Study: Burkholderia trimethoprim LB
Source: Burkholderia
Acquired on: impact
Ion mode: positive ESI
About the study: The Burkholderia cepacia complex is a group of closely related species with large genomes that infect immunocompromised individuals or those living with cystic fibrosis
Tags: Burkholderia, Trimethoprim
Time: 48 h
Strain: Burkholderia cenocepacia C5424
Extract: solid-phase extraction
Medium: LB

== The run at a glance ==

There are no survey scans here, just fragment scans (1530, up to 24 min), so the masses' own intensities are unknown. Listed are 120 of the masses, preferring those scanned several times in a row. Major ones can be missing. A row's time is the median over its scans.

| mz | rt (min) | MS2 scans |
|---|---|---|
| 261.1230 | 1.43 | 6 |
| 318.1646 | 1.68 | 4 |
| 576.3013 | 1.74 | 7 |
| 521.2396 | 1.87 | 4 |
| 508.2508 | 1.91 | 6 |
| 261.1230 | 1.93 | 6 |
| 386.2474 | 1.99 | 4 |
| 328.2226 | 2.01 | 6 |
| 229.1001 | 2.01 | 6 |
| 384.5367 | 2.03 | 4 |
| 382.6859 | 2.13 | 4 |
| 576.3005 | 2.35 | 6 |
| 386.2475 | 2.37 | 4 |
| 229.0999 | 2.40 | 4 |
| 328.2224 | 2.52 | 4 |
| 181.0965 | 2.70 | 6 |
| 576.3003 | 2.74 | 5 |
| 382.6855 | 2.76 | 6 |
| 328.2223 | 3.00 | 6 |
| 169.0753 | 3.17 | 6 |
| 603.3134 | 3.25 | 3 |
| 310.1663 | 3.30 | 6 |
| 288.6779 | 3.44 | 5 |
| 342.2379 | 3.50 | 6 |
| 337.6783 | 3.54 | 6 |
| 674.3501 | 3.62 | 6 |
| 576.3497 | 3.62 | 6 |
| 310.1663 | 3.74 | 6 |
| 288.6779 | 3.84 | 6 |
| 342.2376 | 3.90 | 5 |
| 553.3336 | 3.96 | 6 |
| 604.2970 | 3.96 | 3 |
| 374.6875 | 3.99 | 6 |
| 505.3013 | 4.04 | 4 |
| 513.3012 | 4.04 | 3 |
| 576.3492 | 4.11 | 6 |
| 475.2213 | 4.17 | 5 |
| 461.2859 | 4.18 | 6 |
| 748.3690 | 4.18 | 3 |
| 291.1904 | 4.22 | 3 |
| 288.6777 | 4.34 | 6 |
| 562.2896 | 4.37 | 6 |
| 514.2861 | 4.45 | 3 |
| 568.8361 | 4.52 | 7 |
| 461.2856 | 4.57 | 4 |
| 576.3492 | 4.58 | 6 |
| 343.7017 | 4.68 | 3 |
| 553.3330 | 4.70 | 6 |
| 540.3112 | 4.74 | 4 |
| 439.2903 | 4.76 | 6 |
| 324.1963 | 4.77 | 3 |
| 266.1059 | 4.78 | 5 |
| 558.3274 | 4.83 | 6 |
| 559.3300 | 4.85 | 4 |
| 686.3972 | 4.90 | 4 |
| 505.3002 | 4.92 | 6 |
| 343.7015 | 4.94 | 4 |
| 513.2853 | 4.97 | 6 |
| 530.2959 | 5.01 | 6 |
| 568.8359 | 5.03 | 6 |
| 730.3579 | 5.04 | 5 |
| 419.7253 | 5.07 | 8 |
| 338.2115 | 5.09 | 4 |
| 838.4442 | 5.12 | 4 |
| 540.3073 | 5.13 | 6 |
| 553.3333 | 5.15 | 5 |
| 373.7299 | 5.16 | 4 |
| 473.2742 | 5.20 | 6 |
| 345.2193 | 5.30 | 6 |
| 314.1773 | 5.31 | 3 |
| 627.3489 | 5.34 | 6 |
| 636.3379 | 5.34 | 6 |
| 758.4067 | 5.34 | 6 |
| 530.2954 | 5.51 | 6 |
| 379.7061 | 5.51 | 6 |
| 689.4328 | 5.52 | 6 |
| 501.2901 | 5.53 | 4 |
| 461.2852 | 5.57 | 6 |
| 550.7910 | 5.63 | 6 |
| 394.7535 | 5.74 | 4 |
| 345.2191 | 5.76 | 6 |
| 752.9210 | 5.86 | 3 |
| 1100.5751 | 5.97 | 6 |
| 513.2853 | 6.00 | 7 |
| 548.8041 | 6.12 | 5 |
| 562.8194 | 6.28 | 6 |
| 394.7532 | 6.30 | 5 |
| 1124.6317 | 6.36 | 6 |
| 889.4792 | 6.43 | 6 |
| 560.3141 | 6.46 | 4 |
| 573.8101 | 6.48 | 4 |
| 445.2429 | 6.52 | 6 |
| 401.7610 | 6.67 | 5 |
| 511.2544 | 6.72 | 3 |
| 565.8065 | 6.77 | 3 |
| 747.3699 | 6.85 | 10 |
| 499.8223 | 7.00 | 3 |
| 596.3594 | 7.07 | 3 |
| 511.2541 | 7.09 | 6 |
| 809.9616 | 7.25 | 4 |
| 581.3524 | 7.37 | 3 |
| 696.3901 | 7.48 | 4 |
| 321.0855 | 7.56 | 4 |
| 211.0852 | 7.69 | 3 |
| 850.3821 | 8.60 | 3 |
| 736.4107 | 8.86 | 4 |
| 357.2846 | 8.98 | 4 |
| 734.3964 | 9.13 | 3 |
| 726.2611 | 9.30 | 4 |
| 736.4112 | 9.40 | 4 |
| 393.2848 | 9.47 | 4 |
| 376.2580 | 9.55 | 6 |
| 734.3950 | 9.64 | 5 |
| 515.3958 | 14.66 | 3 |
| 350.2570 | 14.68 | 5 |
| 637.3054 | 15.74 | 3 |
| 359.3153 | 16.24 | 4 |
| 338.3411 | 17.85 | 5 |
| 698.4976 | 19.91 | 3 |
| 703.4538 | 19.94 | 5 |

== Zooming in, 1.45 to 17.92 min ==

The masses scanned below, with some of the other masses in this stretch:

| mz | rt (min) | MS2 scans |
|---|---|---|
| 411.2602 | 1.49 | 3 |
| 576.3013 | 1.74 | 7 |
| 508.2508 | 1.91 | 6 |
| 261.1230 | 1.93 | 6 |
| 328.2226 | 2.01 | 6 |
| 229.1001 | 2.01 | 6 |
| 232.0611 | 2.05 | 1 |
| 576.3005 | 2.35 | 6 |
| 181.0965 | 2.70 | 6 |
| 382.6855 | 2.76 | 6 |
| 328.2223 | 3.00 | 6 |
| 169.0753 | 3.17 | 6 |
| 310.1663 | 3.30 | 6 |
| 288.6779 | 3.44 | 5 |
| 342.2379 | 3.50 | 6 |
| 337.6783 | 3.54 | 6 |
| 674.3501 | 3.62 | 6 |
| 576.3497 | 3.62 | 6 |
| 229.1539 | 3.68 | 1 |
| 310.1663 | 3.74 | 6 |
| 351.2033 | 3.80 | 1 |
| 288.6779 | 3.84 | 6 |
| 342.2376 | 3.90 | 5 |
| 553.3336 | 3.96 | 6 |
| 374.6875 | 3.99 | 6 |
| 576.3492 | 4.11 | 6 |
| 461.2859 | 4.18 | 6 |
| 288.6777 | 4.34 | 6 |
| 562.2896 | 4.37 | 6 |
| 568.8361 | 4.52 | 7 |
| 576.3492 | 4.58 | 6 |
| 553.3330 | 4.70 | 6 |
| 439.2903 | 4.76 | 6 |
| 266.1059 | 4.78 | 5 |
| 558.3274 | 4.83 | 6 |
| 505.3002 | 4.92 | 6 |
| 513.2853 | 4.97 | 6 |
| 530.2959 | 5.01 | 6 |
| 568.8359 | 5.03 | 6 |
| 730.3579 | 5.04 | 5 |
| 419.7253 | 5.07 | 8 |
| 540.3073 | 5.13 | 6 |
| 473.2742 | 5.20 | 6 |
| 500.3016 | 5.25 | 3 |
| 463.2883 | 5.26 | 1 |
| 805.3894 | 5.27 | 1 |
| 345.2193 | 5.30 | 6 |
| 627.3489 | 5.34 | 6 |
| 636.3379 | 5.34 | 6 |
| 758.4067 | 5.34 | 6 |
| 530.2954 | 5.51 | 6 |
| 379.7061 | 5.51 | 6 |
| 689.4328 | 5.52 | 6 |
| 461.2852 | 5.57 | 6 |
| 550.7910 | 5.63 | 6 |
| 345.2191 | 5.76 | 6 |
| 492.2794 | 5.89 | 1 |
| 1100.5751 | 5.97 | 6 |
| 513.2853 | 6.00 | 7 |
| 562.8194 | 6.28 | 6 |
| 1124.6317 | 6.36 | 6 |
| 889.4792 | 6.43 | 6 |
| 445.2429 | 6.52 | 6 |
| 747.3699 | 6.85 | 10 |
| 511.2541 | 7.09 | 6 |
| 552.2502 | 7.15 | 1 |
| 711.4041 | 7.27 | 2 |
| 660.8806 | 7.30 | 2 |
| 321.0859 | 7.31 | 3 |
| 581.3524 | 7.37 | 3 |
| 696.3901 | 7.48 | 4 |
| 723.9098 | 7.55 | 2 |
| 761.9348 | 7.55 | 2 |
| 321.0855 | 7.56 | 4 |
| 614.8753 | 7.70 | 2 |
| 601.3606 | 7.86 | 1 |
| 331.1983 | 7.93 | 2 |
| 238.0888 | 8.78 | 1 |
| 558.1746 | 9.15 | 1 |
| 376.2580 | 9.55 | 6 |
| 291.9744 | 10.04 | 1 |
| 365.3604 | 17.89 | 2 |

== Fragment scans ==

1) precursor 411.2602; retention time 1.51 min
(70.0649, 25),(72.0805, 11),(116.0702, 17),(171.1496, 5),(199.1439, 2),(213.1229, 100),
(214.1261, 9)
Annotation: Likely CC(C)C(N)C(=O)NC(C(=O)N1CCCC1C(=O)N1CCCC1C(=O)O)C(C)C or a close isomer (C20H34N4O5, [M+H]+). Confidence 0.76.
Peak assignments: m/z 70.0649 C4H8N+; m/z 72.0805 C4H10N+; m/z 116.0702 C5H10NO2+; m/z 171.1496 C9H19N2O+; m/z 213.1229 C10H17N2O3+

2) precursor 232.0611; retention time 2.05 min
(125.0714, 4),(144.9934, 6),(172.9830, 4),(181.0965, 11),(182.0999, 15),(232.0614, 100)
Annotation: Best ion formula, uncertain: C7H15NNaO4S+.

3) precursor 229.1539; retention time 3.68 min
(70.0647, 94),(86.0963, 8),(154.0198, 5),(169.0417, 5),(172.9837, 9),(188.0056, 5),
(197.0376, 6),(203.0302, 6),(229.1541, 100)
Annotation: Best ion formula, uncertain: C11H21N2O3+. Confidence 0.74. Class: Carboxylic acids and derivatives. May be an in-source fragment.
Peak assignments: m/z 70.0647 C4H8N+; m/z 86.0963 C5H12N+

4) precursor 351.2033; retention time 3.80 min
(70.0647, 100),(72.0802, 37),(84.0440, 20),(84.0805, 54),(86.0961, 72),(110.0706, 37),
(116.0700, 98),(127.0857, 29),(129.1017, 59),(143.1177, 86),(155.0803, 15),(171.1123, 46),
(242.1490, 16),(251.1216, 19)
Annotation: By mass alone: 116.0700 C5H10NO2+, 110.0706 C5H8N3+, 86.0961 C5H12N+, 84.0805 C5H10N+, 84.0440 C4H6NO+, 72.0802 C4H10N+, 70.0647 C4H8N+. Often a marker: 110.0706 (histidine immonium), 86.0961 (leucine or isoleucine immonium), 84.0805 (lysine or pipecolate immonium); isomers are possible. No confident formula. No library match.

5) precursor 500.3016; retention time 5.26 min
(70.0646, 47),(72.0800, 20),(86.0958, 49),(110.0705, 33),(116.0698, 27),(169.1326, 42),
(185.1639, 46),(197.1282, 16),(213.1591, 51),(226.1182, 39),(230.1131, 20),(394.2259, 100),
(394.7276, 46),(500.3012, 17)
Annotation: By mass alone: 116.0698 C5H10NO2+, 110.0705 C5H8N3+, 86.0958 C5H12N+, 72.0800 C4H10N+, 70.0646 C4H8N+. Often a marker: 110.0705 (histidine immonium), 86.0958 (leucine or isoleucine immonium), 70.0646 (proline immonium); isomers are possible. No confident formula. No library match.

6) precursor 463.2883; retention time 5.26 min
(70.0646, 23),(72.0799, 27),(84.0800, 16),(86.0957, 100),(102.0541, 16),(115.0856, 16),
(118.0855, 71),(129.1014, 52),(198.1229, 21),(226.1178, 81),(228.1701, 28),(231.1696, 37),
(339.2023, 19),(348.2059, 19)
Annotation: By mass alone: 118.0855 C5H12NO2+, 115.0856 C5H11N2O+, 102.0541 C4H8NO2+, 86.0957 C5H12N+, 84.0800 C5H10N+, 72.0799 C4H10N+, 70.0646 C4H8N+. Often a marker: 86.0957 (leucine or isoleucine immonium), 84.0800 (lysine or pipecolate immonium), 70.0646 (proline immonium); isomers are possible. No confident formula. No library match.

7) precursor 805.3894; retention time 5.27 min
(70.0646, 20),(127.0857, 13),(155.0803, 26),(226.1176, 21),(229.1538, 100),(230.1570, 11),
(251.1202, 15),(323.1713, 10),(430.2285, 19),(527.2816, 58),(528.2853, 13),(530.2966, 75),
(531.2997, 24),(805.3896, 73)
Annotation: Best ion formula, uncertain: C37H57N8O10S+. Confidence 0.67.
Peak assignments: m/z 70.0646 C4H8N+; m/z 127.0857 C6H11N2O+; m/z 155.0803 C7H11N2O2+; m/z 226.1176 C10H16N3O3+; m/z 805.3896 precursor
Possible structures for C37H56N8O10S [M+H]+ (probability): CSCCC(N)C(=O)NC(Cc1ccccc1)C(=O)N1CCCC1C(=O)N1CCCC1C(=O)NC(CCC(N)=O)C(=O)NC(CO)C(=O)NC(C(=O)O)C(C)C (in silico) (15%); other (85%)

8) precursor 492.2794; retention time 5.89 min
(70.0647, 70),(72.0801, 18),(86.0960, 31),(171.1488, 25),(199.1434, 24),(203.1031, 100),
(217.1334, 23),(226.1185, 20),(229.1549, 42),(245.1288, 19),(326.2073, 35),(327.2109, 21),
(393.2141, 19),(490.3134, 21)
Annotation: By mass alone: 86.0960 C5H12N+, 72.0801 C4H10N+, 70.0647 C4H8N+. Often a marker: 86.0960 (leucine or isoleucine immonium), 70.0647 (proline immonium); isomers are possible. No confident formula. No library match.

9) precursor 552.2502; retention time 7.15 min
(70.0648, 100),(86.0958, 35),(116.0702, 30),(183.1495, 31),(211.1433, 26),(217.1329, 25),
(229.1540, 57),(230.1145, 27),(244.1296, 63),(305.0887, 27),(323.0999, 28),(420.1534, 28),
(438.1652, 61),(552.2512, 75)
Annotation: By mass alone: 116.0702 C5H10NO2+, 86.0958 C5H12N+, 70.0648 C4H8N+. Often a marker: 86.0958 (leucine or isoleucine immonium), 70.0648 (proline immonium); isomers are possible. No confident formula. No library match.

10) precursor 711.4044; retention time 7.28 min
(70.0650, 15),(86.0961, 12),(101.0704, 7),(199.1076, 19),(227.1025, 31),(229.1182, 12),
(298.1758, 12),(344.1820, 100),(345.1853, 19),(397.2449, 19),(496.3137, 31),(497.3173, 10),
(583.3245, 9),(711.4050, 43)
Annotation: By mass alone: 101.0704 C4H9N2O+, 86.0961 C5H12N+, 70.0650 C4H8N+. No confident formula. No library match.

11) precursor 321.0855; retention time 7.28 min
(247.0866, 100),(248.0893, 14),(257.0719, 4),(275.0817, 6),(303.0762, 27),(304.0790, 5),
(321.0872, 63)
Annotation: Likely formula C18H12N2O4 ([M+H]+, ion C18H13N2O4+). Confidence 0.73.
Peak assignments: m/z 247.0866 C16H11N2O+; m/z 257.0719 C17H9N2O+; m/z 275.0817 C17H11N2O2+; m/z 303.0762 C18H11N2O3+; m/z 321.0872 precursor

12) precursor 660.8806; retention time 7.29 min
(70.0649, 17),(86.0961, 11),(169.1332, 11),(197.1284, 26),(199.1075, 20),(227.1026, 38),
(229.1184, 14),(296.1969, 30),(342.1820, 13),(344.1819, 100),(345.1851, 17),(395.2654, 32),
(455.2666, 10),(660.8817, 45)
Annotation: By mass alone: 86.0961 C5H12N+, 70.0649 C4H8N+. Often a marker: 70.0649 (proline immonium); isomers are possible. No confident formula. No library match.

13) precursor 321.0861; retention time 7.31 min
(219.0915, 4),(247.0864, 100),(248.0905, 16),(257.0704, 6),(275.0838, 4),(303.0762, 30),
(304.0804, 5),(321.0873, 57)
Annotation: Likely formula C18H12N2O4 ([M+H]+, ion C18H13N2O4+). Confidence 0.73.
Peak assignments: m/z 247.0864 C16H11N2O+; m/z 257.0704 C17H9N2O+; m/z 303.0762 C18H11N2O3+; m/z 321.0873 precursor

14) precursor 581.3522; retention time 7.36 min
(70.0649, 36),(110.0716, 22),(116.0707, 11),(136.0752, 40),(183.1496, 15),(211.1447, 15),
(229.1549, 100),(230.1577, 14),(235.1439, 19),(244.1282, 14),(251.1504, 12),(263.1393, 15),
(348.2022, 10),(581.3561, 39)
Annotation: By mass alone: 116.0707 C5H10NO2+, 70.0649 C4H8N+. Often a marker: 70.0649 (proline immonium); isomers are possible. No confident formula. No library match.

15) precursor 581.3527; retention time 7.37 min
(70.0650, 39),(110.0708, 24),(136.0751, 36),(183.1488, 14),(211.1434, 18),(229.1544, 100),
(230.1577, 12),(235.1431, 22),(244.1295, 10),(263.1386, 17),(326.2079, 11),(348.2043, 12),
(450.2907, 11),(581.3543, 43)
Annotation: By mass alone: 110.0708 C5H8N3+, 70.0650 C4H8N+. Often a marker: 110.0708 (histidine immonium), 70.0650 (proline immonium); isomers are possible. No confident formula. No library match.

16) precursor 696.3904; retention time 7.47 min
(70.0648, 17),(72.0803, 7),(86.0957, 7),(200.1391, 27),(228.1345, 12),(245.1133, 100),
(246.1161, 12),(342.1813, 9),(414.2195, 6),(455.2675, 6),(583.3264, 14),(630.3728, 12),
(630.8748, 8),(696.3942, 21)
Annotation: Likely formula C32H53N7O10 ([M+H]+, ion C32H54N7O10+). A better scan would help confirm this. Confidence 0.72.
Peak assignments: m/z 70.0648 C4H8N+; m/z 72.0803 C4H10N+; m/z 86.0957 C5H12N+; m/z 200.1391 C9H18N3O2+; m/z 228.1345 C10H18N3O3+; m/z 342.1813 C19H24N3O3+; m/z 414.2195 C14H32N5O9+; m/z 583.3264 C30H43N6O6+; m/z 696.3942 precursor

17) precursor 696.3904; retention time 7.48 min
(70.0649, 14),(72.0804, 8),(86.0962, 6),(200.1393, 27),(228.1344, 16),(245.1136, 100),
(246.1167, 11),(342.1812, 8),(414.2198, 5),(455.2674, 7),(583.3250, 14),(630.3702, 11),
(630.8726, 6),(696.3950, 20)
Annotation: Best ion formula, uncertain: C32H54N7O10+. A better scan would help confirm this. Confidence 0.72.
Peak assignments: m/z 70.0649 C4H8N+; m/z 72.0804 C4H10N+; m/z 86.0962 C5H12N+; m/z 200.1393 C9H18N3O2+; m/z 228.1344 C10H18N3O3+; m/z 342.1812 C19H24N3O3+; m/z 414.2198 C14H32N5O9+; m/z 630.3702 C29H52N5O10+; m/z 696.3950 precursor

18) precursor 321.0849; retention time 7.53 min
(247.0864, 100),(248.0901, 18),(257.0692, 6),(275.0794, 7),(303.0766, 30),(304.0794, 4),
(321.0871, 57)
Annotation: Likely formula C18H12N2O4 ([M+H]+, ion C18H13N2O4+). Confidence 0.73.
Peak assignments: m/z 247.0864 C16H11N2O+; m/z 257.0692 C17H9N2O+; m/z 275.0794 C17H11N2O2+; m/z 303.0766 C18H11N2O3+; m/z 321.0871 precursor

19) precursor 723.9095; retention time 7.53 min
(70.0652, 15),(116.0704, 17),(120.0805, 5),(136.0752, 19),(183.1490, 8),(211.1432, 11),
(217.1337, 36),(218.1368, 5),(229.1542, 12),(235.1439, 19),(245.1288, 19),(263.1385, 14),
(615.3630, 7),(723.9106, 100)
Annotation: By mass alone: 120.0805 C8H10N+, 116.0704 C5H10NO2+, 70.0652 C4H8N+. Often a marker: 70.0652 (proline immonium); isomers are possible. No confident formula. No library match.

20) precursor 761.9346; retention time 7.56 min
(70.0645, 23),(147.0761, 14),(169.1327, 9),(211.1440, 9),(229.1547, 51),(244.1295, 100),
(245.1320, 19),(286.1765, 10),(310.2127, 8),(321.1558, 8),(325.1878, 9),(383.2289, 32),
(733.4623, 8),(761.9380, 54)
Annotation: By mass alone: 147.0761 C5H11N2O3+, 70.0645 C4H8N+. Often a marker: 70.0645 (proline immonium); isomers are possible. No confident formula. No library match.

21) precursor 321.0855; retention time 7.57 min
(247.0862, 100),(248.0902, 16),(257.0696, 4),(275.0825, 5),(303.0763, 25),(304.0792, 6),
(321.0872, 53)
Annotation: Likely formula C18H12N2O4 ([M+H]+, ion C18H13N2O4+). Confidence 0.73.
Peak assignments: m/z 247.0862 C16H11N2O+; m/z 275.0825 C17H11N2O2+; m/z 303.0763 C18H11N2O3+; m/z 321.0872 precursor

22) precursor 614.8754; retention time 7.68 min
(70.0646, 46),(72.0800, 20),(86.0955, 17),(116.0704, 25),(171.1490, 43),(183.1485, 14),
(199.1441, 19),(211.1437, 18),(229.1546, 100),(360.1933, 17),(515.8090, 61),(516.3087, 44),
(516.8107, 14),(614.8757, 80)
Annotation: By mass alone: 116.0704 C5H10NO2+, 86.0955 C5H12N+, 72.0800 C4H10N+, 70.0646 C4H8N+. Often a marker: 86.0955 (leucine or isoleucine immonium), 70.0646 (proline immonium); isomers are possible. No confident formula. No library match.

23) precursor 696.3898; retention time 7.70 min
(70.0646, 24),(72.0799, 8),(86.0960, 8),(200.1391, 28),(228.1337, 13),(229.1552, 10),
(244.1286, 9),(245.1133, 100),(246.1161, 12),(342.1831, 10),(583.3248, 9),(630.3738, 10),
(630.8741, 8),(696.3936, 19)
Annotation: By mass alone: 86.0960 C5H12N+, 72.0799 C4H10N+, 70.0646 C4H8N+. Often a marker: 70.0646 (proline immonium); isomers are possible. No confident formula. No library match.

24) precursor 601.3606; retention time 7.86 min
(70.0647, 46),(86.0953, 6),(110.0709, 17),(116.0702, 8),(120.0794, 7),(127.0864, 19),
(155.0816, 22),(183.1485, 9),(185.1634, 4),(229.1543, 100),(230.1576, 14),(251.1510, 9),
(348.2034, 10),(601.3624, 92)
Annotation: By mass alone: 116.0702 C5H10NO2+, 86.0953 C5H12N+, 70.0647 C4H8N+. Often a marker: 70.0647 (proline immonium); isomers are possible. No confident formula. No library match.

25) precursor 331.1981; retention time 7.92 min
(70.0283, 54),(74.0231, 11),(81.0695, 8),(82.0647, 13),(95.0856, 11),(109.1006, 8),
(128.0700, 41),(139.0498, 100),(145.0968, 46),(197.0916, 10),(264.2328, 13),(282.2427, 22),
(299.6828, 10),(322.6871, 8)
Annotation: Best ion formula, uncertain: C14H27N4O5+. The call may need more than this one scan. Confidence 0.57.
Peak assignments: m/z 70.0283 C3H4NO+; m/z 74.0231 C2H4NO2+; m/z 81.0695 C6H9+; m/z 82.0647 C5H8N+; m/z 95.0856 C7H11+; m/z 109.1006 C8H13+; m/z 128.0700 C6H10NO2+; m/z 139.0498 C6H7N2O2+; m/z 145.0968 C6H13N2O2+; m/z 197.0916 C9H13N2O3+
Possible structures for C14H26N4O5 [M+H]+ (probability): Ala-Gln-Leu, CC(C)CC(NC(=O)C(CCC(N)=O)NC(=O)C(C)N)C(=O)O (15%); Ala-Gln-Ile, CCC(C)C(NC(=O)C(CCC(N)=O)NC(=O)C(C)N)C(=O)O (3%); other (82%)

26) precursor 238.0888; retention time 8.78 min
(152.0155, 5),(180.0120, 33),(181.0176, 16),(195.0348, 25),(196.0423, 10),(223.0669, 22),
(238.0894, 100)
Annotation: Precursor loses C3H6 to 196.0423. Formula candidates: C12H16NO2S+, score 0.88. Top candidate: [M+H]+ of C12H15NO2S. Assuming C12H16NO2S+: peaks explained: 196.0423 C9H10NO2S+, 180.0120 C8H6NO2S+, 152.0155 C7H6NOS+. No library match.

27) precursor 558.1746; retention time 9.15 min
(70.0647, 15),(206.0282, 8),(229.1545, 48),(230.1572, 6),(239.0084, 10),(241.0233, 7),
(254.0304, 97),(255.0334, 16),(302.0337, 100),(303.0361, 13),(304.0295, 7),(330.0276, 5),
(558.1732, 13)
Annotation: Likely formula C24H35N3O6S3 ([M+H]+, ion C24H36N3O6S3+). Confidence 0.73.
Peak assignments: m/z 70.0647 C4H8N+; m/z 254.0304 C11H12NO2S2+; m/z 304.0295 C11H14NO5S2+; m/z 330.0276 C13H16NO3S3+; m/z 558.1732 precursor

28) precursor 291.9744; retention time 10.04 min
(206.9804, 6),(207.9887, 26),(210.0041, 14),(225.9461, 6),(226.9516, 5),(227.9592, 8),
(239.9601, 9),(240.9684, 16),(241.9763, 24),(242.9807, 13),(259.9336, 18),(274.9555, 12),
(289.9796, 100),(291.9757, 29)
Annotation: Reads as inorganic or metal-containing ion. Confidence 0.80.

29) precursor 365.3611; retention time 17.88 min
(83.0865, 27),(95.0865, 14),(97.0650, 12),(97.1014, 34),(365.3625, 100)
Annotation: Best ion formula, uncertain: C24H46NO+. What was isolated is the M+1 isotope of that ion. Confidence 0.59.

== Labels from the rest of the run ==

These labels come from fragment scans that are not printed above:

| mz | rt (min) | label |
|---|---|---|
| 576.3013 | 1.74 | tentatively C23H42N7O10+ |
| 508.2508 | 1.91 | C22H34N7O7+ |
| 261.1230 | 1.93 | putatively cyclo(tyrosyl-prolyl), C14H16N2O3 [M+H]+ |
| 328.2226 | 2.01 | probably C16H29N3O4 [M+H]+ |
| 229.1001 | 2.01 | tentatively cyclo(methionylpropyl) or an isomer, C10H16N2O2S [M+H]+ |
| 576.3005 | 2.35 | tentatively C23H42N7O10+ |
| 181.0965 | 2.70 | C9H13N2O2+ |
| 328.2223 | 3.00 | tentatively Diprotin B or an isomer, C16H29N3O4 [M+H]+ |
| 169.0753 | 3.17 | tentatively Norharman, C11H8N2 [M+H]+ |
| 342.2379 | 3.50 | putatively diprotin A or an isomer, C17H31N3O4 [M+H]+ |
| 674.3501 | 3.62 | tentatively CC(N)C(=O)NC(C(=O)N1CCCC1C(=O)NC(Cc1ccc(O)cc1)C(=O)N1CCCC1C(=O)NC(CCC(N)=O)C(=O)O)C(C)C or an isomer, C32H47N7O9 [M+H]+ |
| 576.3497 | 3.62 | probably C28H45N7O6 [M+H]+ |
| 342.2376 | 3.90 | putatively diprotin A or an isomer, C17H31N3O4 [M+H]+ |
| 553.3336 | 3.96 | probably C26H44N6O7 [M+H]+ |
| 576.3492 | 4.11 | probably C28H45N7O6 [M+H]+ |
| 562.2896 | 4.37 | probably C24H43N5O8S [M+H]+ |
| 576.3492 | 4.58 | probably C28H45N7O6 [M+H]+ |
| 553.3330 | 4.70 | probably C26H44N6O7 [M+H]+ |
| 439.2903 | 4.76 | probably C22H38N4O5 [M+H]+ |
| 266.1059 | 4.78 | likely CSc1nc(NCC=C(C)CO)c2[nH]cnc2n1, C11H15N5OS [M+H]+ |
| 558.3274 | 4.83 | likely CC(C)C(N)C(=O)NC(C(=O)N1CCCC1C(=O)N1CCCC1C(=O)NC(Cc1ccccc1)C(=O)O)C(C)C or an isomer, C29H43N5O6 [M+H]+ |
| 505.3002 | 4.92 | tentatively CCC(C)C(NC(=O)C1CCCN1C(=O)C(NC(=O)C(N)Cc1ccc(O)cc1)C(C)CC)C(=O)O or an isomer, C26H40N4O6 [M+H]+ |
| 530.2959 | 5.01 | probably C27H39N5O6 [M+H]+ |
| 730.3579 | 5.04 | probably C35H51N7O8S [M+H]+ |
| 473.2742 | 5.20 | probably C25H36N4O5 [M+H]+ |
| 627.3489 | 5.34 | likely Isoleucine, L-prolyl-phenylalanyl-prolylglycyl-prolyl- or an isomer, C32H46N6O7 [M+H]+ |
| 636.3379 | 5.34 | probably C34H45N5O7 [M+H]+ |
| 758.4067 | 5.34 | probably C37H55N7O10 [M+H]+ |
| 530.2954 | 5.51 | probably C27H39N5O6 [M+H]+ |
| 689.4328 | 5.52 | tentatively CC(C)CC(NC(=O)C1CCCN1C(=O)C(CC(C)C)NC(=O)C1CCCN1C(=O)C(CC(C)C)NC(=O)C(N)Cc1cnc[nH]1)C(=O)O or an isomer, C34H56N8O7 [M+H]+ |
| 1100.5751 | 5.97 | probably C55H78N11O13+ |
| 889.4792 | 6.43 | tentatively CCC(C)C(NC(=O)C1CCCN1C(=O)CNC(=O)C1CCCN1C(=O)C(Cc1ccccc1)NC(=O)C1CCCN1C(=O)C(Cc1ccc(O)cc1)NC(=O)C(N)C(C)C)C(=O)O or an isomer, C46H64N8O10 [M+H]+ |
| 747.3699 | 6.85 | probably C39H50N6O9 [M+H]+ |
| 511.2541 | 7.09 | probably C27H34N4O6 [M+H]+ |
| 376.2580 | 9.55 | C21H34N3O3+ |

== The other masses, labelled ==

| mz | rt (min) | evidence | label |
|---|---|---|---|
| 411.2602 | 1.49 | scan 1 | likely CC(C)C(N)C(=O)NC(C(=O)N1CCCC1C(=O)N1CCCC1C(=O)O)C(C)C or an isomer, C20H34N4O5 [M+H]+ |
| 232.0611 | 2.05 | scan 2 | tentatively C7H15NNaO4S+ |
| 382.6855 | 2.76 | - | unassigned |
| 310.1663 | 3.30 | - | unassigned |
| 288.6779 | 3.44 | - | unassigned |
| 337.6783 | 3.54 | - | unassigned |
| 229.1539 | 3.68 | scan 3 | tentatively C11H21N2O3+ |
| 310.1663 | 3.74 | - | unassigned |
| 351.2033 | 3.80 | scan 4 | unassigned |
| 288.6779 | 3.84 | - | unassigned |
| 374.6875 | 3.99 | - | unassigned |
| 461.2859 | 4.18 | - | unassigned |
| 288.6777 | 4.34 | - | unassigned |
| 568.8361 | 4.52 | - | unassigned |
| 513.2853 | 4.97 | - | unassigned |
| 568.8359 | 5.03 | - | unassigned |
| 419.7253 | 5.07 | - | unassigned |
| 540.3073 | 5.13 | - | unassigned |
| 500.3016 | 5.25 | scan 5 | unassigned |
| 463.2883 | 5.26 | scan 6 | unassigned |
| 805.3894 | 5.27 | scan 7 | tentatively C37H57N8O10S+ |
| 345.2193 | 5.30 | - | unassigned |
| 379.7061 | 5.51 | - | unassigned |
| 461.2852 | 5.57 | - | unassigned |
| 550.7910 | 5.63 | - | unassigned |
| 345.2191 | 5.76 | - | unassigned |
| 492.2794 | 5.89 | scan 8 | unassigned |
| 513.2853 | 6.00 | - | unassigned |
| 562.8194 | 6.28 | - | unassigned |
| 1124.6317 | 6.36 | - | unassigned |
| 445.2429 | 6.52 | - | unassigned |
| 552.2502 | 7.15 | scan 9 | unassigned |
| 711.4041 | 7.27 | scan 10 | unassigned |
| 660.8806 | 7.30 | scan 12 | unassigned |
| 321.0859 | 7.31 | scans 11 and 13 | probably C18H12N2O4 [M+H]+ |
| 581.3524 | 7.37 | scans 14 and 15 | unassigned |
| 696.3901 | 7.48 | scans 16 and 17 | probably C32H53N7O10 [M+H]+ |
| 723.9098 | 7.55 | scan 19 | unassigned |
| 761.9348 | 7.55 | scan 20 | unassigned |
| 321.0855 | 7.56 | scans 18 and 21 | probably C18H12N2O4 [M+H]+ |
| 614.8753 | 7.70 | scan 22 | unassigned |
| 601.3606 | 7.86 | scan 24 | unassigned |
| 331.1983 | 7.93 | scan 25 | tentatively C14H27N4O5+ |
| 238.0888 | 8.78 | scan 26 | unassigned |
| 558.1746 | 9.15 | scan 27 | probably C24H35N3O6S3 [M+H]+ |
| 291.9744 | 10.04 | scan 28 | probably an inorganic or metal-containing ion |
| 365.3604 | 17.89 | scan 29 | perhaps an isotope peak of C24H46NO+ |